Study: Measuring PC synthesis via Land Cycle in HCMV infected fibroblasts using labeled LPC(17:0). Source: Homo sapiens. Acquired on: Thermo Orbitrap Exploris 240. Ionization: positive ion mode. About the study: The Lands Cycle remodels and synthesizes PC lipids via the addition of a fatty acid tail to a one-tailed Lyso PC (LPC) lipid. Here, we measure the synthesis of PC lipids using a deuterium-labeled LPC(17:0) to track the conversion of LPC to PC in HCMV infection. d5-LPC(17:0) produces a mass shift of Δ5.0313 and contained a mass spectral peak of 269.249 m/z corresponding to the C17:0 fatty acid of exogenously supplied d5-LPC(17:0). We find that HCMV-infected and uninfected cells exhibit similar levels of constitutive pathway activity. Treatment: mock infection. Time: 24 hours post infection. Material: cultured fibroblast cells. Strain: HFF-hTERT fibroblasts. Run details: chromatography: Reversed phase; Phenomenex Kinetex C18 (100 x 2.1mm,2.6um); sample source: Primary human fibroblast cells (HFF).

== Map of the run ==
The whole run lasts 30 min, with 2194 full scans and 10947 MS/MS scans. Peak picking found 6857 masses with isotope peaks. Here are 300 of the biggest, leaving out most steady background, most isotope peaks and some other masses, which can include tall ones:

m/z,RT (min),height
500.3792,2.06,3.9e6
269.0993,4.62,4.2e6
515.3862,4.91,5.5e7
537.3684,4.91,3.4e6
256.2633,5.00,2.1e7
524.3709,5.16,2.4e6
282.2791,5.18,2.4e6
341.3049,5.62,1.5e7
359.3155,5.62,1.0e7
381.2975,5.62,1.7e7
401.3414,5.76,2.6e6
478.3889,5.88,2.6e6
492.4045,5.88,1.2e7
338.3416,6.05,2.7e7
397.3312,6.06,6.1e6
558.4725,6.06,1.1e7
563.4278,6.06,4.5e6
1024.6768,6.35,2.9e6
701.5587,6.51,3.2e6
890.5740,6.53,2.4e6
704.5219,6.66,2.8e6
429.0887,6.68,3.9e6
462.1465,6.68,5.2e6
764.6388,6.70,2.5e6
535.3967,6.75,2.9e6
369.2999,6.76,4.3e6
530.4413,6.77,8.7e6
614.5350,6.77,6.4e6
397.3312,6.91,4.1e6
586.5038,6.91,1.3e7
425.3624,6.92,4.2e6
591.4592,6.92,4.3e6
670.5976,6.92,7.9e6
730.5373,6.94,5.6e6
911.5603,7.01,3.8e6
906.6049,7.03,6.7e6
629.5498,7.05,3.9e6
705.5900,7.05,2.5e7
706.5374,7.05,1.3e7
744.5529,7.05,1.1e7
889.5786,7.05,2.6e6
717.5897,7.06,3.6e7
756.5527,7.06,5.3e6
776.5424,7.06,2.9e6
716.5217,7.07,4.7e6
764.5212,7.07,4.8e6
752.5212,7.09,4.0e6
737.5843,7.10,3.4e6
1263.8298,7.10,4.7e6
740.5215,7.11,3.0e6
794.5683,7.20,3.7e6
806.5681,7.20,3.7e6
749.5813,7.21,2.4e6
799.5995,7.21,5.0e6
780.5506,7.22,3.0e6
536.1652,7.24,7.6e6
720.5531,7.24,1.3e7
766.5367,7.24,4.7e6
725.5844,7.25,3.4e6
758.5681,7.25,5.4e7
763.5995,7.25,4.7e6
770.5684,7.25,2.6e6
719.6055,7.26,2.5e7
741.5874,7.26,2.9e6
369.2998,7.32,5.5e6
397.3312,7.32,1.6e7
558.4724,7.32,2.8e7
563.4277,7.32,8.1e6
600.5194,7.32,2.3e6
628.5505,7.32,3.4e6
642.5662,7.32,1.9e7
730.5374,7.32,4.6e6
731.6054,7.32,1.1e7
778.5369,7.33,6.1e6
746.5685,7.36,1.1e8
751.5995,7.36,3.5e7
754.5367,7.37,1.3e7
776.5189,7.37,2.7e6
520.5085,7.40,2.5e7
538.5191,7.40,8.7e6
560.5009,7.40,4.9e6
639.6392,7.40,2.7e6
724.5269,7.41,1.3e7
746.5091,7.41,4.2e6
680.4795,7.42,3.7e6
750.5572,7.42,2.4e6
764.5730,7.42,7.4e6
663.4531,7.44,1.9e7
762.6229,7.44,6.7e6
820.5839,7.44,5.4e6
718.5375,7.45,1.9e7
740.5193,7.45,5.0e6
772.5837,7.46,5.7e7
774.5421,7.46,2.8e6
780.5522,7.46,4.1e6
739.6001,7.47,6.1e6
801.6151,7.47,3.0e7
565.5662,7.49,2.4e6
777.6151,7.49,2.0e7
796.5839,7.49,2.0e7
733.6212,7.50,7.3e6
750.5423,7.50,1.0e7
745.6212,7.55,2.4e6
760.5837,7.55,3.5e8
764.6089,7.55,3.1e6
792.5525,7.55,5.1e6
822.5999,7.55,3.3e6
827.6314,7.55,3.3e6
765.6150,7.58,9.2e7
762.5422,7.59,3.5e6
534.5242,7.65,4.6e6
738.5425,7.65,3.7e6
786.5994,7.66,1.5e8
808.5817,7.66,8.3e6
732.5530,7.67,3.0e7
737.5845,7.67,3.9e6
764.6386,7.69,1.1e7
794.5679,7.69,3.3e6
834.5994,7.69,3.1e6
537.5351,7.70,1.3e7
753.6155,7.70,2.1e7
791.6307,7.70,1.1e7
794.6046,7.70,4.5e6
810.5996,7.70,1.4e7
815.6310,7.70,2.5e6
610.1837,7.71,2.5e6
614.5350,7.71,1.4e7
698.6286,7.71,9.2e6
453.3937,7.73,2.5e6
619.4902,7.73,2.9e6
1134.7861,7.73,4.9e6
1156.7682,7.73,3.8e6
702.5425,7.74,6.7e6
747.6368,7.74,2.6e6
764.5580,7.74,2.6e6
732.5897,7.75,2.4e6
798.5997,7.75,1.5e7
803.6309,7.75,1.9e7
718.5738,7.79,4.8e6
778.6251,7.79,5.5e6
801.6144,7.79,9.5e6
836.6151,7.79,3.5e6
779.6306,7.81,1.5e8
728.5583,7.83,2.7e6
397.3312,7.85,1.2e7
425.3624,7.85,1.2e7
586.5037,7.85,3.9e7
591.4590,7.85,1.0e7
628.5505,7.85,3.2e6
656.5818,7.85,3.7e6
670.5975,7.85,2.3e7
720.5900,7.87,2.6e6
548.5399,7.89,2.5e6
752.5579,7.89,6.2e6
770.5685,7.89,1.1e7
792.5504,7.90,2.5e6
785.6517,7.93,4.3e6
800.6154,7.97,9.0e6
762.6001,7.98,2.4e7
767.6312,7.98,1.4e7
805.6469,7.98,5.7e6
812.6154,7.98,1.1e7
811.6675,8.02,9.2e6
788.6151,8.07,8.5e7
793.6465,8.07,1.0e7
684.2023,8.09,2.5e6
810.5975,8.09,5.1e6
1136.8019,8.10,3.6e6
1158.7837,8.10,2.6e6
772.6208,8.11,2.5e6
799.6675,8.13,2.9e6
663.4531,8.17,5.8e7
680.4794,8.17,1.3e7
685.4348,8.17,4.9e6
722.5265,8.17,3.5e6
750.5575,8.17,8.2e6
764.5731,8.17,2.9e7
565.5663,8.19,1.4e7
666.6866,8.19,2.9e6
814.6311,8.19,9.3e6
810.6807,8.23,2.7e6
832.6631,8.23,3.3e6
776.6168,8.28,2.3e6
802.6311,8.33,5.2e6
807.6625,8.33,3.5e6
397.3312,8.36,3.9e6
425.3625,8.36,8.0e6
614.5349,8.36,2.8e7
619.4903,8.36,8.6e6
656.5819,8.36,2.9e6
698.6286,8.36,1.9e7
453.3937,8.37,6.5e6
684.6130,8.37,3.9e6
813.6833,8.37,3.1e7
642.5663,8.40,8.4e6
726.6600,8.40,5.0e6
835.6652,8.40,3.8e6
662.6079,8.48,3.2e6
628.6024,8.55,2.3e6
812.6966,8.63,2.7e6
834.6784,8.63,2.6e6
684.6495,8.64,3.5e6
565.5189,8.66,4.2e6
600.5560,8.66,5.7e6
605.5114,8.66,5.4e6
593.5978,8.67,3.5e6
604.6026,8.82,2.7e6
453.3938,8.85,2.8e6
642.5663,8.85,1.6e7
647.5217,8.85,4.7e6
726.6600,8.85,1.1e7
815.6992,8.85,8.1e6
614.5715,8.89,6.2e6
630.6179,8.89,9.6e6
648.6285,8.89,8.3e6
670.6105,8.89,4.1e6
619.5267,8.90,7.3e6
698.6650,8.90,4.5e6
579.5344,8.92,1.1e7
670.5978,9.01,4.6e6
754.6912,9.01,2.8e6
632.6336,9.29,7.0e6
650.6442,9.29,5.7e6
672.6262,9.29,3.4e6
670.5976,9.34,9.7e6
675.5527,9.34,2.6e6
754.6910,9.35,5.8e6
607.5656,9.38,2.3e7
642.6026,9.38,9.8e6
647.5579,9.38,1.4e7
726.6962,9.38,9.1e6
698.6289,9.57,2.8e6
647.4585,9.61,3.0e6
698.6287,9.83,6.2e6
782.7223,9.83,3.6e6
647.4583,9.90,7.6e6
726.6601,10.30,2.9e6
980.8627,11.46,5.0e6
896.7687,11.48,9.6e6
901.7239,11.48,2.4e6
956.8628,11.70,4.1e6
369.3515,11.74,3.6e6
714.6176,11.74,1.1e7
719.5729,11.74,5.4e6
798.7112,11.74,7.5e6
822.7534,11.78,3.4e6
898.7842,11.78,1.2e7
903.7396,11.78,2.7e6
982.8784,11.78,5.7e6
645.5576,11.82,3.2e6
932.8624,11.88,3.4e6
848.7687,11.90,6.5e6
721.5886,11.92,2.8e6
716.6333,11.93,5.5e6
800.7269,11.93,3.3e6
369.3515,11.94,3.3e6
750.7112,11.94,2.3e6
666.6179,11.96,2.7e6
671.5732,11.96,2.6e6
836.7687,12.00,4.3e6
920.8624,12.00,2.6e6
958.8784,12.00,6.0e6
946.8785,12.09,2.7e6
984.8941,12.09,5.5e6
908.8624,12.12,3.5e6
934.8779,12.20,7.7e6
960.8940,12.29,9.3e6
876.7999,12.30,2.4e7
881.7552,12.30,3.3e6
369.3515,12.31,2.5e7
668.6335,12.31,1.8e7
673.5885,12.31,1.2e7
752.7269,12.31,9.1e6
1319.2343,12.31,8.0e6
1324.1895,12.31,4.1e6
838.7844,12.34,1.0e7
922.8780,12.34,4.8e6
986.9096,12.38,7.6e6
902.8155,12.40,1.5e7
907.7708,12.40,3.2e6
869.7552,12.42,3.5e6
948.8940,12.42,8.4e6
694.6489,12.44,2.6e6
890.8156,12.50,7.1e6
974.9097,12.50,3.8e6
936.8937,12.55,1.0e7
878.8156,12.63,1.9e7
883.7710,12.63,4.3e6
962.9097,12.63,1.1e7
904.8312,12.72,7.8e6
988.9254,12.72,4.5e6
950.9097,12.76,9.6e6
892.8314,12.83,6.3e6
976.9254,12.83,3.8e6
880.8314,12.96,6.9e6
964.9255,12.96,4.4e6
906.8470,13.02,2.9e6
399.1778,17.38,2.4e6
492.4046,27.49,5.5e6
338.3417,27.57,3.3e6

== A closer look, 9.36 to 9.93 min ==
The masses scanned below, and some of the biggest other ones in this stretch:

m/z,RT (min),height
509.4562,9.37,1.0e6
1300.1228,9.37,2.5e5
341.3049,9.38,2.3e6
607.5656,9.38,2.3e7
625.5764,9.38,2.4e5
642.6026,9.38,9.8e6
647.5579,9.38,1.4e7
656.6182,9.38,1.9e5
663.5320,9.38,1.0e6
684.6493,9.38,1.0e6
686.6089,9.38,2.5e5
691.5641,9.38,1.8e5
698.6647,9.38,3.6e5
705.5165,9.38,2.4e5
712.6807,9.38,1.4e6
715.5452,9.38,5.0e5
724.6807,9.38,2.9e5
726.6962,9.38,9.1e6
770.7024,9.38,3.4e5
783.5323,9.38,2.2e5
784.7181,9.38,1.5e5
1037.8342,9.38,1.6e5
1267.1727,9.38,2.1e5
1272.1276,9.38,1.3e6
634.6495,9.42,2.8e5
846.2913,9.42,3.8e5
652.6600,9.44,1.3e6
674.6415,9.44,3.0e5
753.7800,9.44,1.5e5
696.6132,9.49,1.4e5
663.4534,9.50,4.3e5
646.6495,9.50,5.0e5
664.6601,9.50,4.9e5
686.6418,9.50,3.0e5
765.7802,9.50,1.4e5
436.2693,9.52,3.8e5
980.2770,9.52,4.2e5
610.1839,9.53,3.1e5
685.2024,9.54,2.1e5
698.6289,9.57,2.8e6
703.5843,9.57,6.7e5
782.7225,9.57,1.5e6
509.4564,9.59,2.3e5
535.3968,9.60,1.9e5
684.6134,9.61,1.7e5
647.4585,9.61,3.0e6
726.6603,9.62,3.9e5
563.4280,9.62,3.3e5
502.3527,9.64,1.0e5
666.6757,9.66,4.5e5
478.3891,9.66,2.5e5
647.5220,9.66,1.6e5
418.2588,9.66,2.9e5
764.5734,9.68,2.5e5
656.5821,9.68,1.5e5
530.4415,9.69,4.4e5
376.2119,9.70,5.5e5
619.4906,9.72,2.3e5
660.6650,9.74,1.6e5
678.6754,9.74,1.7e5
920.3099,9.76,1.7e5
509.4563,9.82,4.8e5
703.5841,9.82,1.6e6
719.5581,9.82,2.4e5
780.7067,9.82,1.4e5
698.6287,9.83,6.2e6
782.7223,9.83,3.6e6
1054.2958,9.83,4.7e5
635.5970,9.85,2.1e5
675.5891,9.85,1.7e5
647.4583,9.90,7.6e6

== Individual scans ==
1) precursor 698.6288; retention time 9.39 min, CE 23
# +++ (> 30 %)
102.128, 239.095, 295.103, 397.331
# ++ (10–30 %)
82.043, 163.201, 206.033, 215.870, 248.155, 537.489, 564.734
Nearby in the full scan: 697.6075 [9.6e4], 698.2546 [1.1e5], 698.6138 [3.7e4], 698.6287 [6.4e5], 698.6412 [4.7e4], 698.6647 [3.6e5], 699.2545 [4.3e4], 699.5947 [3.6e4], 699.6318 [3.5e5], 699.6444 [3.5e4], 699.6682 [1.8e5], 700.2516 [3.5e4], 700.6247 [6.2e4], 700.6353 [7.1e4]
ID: Best ion formula, uncertain: C42H84NO6+.

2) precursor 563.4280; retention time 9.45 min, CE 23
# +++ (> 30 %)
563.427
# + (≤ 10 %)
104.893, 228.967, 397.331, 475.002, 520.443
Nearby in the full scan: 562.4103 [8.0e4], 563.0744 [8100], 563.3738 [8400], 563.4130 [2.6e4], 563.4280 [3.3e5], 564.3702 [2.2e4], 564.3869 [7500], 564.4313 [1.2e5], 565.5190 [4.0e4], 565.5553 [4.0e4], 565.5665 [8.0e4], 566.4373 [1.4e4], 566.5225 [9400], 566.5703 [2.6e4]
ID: Best ion formula, uncertain: C32H60NaO6+. A better scan would help confirm this.

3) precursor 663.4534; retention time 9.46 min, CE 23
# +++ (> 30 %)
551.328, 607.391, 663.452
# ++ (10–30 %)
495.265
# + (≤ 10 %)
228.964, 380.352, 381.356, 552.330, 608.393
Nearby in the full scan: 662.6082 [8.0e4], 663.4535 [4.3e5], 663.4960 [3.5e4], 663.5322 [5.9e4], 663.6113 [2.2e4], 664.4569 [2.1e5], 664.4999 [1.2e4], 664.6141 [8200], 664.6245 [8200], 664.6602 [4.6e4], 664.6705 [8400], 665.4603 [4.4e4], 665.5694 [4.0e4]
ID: [M+H]+ of C42H63O4P, probably Tris(2,4-di-tert-butylphenyl)phosphate, CC(C)(C)c1ccc(OP(=O)(Oc2ccc(C(C)(C)C)cc2C(C)(C)C)Oc2ccc(C(C)(C)C)cc2C(C)(C)C)c(C(C)(C)C)c1. Likely class: Organic phosphoric acids and derivatives.
Ranked candidates for C42H63O4P [M+H]+: Tris(2,4-di-tert-butylphenyl)phosphate, CC(C)(C)c1ccc(OP(=O)(Oc2ccc(C(C)(C)C)cc2C(C)(C)C)Oc2ccc(C(C)(C)C)cc2C(C)(C)C)c(C(C)(C)C)c1 (78%) | not listed (22%)
Peak assignments: m/z 663.452 C42H64O4P+ precursor | m/z 607.391 C38H56O4P+ (C4H8 lost) | m/z 551.328 C34H48O4P+ (C8H16 lost) | m/z 495.265 C30H40O4P+ (C12H24 lost)

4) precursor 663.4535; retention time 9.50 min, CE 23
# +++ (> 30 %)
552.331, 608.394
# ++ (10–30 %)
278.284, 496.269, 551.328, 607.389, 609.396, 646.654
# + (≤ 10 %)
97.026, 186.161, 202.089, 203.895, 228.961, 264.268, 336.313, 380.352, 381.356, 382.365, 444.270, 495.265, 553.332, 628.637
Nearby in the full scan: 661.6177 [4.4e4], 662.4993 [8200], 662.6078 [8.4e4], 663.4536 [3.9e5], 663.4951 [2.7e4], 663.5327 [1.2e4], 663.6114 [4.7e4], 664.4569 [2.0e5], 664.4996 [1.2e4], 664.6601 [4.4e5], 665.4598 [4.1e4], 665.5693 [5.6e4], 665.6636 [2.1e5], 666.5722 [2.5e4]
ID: Likely formula C42H63O4P ([M+H]+, ion C42H64O4P+).

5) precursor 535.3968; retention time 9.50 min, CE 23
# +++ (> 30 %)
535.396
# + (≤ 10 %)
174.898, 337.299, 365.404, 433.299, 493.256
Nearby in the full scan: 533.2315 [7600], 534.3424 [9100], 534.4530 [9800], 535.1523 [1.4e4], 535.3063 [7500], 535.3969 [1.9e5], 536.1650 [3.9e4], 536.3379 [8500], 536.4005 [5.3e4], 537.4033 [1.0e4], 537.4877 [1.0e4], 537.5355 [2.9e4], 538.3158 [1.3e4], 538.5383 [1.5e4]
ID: Best ion formula, uncertain: C30H56NaO6+. Another ion of the same compound would help confirm this.

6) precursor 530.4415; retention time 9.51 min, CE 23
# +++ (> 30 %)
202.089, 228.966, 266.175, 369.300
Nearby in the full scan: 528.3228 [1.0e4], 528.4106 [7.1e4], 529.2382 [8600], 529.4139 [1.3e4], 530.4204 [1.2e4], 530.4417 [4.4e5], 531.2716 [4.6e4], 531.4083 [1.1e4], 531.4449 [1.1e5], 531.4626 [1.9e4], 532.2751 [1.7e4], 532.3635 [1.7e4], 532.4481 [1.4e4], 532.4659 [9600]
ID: Best ion formula, uncertain: C30H60NO6+. A better scan would help confirm this.
Peak assignments: m/z 369.300 C22H41O4+ (C8H19NO2 lost) | m/z 266.175 C15H24NO3+

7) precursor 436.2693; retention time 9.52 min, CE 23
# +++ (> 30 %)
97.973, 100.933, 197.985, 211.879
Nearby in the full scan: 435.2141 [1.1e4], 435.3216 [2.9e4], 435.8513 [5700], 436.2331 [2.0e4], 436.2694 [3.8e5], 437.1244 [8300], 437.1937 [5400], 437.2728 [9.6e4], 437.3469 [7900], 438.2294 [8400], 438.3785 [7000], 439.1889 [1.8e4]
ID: Best ion formula, uncertain: C24H38NO6+. A better scan would help confirm this. Some main peaks are unassigned, so the spectrum may be mixed.

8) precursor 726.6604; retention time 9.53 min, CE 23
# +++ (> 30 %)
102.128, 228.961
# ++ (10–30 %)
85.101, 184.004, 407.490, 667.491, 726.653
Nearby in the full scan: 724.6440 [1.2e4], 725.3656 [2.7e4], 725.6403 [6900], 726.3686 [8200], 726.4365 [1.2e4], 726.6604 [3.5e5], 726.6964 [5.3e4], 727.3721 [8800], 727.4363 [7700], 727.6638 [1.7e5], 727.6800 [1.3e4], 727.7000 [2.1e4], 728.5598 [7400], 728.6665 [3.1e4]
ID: Best ion formula, uncertain: C44H88NO6+.
Peak assignments: m/z 726.653 C44H88NO6+ precursor | m/z 85.101 C6H13+

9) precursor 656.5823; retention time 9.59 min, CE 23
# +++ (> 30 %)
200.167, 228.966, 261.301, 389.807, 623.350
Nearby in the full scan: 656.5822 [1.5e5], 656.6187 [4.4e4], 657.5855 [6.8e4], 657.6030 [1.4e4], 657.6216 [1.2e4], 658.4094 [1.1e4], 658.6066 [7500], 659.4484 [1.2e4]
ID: Best ion formula, uncertain: C39H78NO6+. Some main peaks are unassigned, so the spectrum may be mixed.

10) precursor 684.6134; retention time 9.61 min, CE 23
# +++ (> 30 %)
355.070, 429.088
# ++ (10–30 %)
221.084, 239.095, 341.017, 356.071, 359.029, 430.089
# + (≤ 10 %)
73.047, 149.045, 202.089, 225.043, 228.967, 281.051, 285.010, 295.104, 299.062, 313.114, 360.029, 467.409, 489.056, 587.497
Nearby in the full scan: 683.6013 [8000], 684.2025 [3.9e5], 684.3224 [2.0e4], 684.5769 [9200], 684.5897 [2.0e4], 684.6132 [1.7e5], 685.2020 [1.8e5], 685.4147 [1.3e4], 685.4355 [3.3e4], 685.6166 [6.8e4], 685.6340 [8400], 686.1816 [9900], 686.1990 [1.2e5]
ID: Reads as siloxane background ion. The spectrum may be mixed.

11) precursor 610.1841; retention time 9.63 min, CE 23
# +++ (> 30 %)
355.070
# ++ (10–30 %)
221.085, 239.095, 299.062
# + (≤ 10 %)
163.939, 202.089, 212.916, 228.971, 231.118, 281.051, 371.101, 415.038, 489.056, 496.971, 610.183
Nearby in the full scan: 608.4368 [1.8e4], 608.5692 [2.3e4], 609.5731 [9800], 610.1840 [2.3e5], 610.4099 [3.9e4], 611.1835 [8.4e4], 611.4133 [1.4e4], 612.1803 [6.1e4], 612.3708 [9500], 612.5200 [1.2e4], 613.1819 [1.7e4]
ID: Reads as siloxane background ion.

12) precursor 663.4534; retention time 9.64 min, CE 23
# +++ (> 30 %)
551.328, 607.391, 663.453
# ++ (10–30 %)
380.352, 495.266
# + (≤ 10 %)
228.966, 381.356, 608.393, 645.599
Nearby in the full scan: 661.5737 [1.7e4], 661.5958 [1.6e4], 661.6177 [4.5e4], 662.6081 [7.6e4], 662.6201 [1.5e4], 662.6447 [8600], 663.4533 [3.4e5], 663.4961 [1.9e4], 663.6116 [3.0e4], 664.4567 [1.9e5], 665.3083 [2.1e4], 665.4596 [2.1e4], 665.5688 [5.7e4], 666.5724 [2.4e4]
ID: [M+H]+ of C42H63O4P, probably Tris(2,4-di-tert-butylphenyl)phosphate, CC(C)(C)c1ccc(OP(=O)(Oc2ccc(C(C)(C)C)cc2C(C)(C)C)Oc2ccc(C(C)(C)C)cc2C(C)(C)C)c(C(C)(C)C)c1. Likely class: Organic phosphoric acids and derivatives.
Ranked candidates for C42H63O4P [M+H]+: Tris(2,4-di-tert-butylphenyl)phosphate, CC(C)(C)c1ccc(OP(=O)(Oc2ccc(C(C)(C)C)cc2C(C)(C)C)Oc2ccc(C(C)(C)C)cc2C(C)(C)C)c(C(C)(C)C)c1 (78%) | not listed (22%)
Peak assignments: m/z 663.453 C42H64O4P+ precursor | m/z 607.391 C38H56O4P+ (C4H8 lost) | m/z 551.328 C34H48O4P+ (C8H16 lost) | m/z 495.266 C30H40O4P+ (C12H24 lost)

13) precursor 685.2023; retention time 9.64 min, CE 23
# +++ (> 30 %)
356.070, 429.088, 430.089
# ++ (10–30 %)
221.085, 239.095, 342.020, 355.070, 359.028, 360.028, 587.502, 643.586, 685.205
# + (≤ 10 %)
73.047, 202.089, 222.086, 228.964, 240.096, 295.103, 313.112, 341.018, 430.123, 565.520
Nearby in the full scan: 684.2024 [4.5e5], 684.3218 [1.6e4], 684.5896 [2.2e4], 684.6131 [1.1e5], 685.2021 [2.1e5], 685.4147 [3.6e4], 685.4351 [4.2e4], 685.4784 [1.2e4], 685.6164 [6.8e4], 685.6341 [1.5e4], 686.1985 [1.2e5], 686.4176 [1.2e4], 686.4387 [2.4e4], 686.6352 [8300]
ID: Reads as siloxane background ion. The spectrum may be mixed.

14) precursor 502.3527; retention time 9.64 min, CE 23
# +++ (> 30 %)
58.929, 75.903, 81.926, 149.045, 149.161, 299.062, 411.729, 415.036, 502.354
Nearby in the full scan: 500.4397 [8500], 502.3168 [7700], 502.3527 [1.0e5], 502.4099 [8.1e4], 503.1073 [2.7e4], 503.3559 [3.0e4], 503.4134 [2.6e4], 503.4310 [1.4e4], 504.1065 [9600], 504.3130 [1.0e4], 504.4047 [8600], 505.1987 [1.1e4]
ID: Reads as siloxane background ion. A better scan would help confirm this.

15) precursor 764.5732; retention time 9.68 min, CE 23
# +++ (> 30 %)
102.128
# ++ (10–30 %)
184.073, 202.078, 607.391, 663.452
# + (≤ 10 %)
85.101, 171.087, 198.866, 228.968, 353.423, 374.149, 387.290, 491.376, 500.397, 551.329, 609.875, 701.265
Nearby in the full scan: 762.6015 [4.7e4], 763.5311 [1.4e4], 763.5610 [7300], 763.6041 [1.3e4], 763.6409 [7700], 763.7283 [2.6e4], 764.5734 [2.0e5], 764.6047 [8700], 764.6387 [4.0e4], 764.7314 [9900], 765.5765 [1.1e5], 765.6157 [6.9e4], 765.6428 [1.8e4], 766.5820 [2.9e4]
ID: No annotation.

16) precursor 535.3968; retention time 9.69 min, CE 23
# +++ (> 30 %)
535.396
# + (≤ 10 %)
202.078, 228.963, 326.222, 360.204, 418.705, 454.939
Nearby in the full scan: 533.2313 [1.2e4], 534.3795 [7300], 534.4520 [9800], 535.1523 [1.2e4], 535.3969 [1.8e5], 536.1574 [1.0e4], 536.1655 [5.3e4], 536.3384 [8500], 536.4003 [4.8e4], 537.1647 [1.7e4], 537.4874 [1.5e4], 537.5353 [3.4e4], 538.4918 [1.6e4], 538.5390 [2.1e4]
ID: Best ion formula, uncertain: C30H56NaO6+. A better scan would help confirm this.

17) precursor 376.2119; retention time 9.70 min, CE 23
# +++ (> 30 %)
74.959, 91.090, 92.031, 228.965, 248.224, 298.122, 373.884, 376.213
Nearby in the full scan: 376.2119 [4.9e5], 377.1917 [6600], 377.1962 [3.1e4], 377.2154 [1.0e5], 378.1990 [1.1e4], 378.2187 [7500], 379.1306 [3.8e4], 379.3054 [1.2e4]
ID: Best ion formula, uncertain: C21H30NO5+. A better scan would help confirm this. Some main peaks are unassigned, so the spectrum may be mixed.

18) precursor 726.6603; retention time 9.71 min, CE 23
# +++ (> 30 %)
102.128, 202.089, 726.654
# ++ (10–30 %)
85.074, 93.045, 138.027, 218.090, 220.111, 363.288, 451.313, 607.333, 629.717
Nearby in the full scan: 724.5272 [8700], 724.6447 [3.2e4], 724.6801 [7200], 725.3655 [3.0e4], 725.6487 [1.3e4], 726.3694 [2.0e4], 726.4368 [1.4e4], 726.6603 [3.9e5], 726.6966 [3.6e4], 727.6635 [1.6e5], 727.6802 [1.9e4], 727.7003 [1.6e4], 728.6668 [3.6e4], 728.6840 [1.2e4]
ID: Best ion formula, uncertain: C44H88NO6+. A better scan would help confirm this.

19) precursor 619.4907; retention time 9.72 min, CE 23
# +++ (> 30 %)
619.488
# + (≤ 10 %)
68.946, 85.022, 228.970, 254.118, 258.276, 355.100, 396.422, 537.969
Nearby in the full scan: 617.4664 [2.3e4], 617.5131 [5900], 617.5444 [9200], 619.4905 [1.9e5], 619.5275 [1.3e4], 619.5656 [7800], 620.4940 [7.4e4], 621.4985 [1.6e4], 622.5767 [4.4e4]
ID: Best ion formula, uncertain: C36H68NaO6+. Another ion of the same compound would help confirm this.

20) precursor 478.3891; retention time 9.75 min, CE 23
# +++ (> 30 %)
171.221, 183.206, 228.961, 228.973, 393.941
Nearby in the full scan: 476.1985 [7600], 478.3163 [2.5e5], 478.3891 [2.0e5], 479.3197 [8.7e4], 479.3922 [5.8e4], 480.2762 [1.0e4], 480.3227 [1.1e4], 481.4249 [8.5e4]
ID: Best ion formula, uncertain: C29H52NO4+. Some main peaks are unassigned, so the spectrum may be mixed. The spectrum may be mixed.

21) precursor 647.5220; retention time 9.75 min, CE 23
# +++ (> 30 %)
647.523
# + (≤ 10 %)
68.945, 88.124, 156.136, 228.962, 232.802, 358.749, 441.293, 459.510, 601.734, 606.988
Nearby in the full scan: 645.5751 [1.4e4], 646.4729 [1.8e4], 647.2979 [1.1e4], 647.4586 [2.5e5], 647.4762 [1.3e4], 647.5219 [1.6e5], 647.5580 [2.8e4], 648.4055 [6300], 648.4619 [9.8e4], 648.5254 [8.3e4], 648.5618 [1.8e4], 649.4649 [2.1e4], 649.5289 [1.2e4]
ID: The ion is C38H72NaO6+. Another ion of the same compound would help confirm this. The spectrum may be mixed.

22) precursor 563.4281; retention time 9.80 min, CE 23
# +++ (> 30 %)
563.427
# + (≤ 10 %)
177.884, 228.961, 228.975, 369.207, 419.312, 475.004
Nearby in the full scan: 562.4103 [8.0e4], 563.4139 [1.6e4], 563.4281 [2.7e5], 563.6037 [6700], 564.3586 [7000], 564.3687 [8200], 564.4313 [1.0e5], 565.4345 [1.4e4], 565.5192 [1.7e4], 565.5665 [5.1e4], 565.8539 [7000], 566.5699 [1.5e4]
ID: The ion is C32H60NaO6+. Another ion of the same compound would help confirm this.

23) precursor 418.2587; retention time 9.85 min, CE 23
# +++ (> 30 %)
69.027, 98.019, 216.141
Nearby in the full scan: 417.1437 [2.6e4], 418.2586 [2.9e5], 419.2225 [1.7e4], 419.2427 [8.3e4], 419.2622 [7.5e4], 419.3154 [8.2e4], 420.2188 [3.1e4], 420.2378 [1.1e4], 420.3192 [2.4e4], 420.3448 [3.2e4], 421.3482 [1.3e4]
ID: Best ion formula, uncertain: C24H36NO5+. A better scan would help confirm this.

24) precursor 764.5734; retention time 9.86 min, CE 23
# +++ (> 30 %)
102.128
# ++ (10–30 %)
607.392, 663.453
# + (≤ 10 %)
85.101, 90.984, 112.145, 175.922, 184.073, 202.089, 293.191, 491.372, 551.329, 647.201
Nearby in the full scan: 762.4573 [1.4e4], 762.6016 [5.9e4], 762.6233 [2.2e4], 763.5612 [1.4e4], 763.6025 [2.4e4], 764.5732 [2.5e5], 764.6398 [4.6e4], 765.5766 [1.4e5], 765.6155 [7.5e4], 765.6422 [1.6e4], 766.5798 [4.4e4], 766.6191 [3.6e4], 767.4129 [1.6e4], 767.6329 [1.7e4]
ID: Unassigned.

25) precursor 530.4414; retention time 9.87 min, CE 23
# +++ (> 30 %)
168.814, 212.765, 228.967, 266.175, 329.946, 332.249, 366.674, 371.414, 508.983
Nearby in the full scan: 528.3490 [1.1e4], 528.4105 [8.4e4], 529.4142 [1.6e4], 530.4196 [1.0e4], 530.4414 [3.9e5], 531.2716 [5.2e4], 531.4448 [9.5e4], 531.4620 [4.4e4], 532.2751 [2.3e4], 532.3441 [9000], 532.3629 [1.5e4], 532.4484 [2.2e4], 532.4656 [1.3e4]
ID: Best ion formula, uncertain: C30H60NO6+. A better scan would help confirm this. Some main peaks are unassigned, so the spectrum may be mixed.

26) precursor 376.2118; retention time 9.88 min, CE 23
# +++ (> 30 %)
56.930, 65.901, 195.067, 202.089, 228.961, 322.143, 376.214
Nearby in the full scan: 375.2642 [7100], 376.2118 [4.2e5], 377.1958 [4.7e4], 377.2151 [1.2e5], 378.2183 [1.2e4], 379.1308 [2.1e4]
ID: Best ion formula, uncertain: C21H30NO5+. A better scan would help confirm this. Some main peaks are unassigned, so the spectrum may be mixed.

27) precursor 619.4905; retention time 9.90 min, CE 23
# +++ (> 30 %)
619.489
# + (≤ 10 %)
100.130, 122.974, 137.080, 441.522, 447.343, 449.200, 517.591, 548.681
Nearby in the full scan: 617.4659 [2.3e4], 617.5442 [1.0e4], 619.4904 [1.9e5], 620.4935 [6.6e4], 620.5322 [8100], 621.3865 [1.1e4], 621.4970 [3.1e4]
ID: Best ion formula, uncertain: C36H68NaO6+. A better scan would help confirm this.

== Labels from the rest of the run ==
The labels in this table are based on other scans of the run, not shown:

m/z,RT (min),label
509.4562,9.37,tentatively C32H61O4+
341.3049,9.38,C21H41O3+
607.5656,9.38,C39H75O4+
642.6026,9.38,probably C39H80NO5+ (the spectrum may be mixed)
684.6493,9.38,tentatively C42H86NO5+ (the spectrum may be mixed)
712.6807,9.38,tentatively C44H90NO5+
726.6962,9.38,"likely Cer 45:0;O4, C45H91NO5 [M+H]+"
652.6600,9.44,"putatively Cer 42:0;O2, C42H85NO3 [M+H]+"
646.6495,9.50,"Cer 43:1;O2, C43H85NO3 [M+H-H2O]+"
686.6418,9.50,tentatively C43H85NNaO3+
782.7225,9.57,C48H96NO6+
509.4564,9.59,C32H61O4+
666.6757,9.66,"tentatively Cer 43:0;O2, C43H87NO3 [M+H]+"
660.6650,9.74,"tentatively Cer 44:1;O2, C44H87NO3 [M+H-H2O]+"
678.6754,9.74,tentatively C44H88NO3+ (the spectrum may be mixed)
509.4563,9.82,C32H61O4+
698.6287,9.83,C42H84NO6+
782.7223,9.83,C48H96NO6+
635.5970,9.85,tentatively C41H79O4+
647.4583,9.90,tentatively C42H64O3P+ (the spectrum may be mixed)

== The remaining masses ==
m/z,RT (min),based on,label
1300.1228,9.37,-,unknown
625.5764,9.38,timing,probably [M+H]+ of the molecule that gives 642.6026 (C39H76O5)
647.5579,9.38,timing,probably [M+Na]+ of the molecule that gives 642.6026 (C39H76O5)
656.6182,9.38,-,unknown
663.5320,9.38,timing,probably [M+K]+ of the molecule that gives 642.6026 (C39H76O5)
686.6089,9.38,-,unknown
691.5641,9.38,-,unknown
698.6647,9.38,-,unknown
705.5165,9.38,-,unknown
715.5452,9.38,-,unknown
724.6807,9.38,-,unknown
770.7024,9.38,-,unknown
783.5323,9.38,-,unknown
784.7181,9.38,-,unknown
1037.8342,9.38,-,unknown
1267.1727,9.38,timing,probably [2M+NH4]+ of the molecule that gives 642.6026 (C39H76O5)
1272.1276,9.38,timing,probably [2M+Na]+ of the molecule that gives 642.6026 (C39H76O5)
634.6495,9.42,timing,probably [M+H-H2O]+ of the molecule that gives 652.6600 (putatively Cer 42:0;O2)
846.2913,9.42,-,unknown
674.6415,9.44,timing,probably [M+Na]+ of the molecule that gives 652.6600 (putatively Cer 42:0;O2)
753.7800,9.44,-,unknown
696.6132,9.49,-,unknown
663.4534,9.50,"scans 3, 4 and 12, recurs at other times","likely Tris(2,4-di-tert-butylphenyl)phosphate, C42H63O4P [M+H]+, usually a lab contaminant (perhaps background, or a peak's tail)"
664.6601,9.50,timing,probably [M+H]+ of the molecule that gives 646.6495 (Cer 43:1;O2)
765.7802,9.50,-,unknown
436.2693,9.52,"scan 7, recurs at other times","tentatively C24H38NO6+ (the spectrum may be mixed) (perhaps background, or a peak's tail)"
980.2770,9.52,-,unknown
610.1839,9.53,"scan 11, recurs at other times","probably a siloxane background ion (perhaps background, or a peak's tail)"
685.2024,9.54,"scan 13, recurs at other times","probably a siloxane background ion (perhaps background, or a peak's tail)"
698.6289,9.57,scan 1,tentatively C42H84NO6+
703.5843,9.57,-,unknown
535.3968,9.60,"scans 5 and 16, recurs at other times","tentatively C30H56NaO6+ (perhaps background, or a peak's tail)"
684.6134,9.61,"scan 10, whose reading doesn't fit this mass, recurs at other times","unknown (perhaps background, or a peak's tail)"
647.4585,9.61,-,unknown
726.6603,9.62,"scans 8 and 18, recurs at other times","tentatively C44H88NO6+ (perhaps background, or a peak's tail)"
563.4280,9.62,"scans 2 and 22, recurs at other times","tentatively C32H60NaO6+ (perhaps background, or a peak's tail)"
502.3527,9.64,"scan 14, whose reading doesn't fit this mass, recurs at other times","unknown (perhaps background, or a peak's tail)"
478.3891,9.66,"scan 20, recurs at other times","tentatively C29H52NO4+ (the spectrum may be mixed) (perhaps background, or a peak's tail)"
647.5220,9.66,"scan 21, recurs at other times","probably C38H72NaO6+ (the spectrum may be mixed) (perhaps background, or a peak's tail)"
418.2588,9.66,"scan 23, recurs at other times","tentatively C24H36NO5+ (perhaps background, or a peak's tail)"
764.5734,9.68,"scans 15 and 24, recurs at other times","unknown (perhaps background, or a peak's tail)"
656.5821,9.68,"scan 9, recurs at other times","tentatively C39H78NO6+ (the spectrum may be mixed) (perhaps background, or a peak's tail)"
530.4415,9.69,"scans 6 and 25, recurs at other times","tentatively C30H60NO6+ (perhaps background, or a peak's tail)"
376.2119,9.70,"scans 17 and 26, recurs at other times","tentatively C21H30NO5+ (the spectrum may be mixed) (perhaps background, or a peak's tail)"
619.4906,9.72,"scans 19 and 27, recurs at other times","tentatively C36H68NaO6+ (perhaps background, or a peak's tail)"
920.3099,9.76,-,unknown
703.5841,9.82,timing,probably [M+Na]+ of the molecule that gives 698.6287 (C42H80O6)
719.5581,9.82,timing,probably [M+K]+ of the molecule that gives 698.6287 (C42H80O6)
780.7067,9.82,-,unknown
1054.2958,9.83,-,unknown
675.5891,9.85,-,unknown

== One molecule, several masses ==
- At 9.38 min, 6 masses probably come from one molecule, C39H76O5: 642.6026 [M+NH4]+, 625.5764 [M+H]+, 647.5579 [M+Na]+, 663.5320 [M+K]+, 1272.1276 [2M+Na]+ and 1267.1727 [2M+NH4]+.
- At 9.44 min, 3 masses probably come from one molecule, putatively Cer 42:0;O2 (C42H85NO3): 652.6600 [M+H]+, 674.6415 [M+Na]+ and 634.6495 [M+H-H2O]+.
- At 9.50 min, 2 masses probably come from one molecule, Cer 43:1;O2 (C43H85NO3): 646.6495 [M+H-H2O]+ and 664.6601 [M+H]+.
- At 9.83 min, 3 masses probably come from one molecule, C42H80O6: 698.6287 [M+NH4]+, 703.5841 [M+Na]+ and 719.5581 [M+K]+.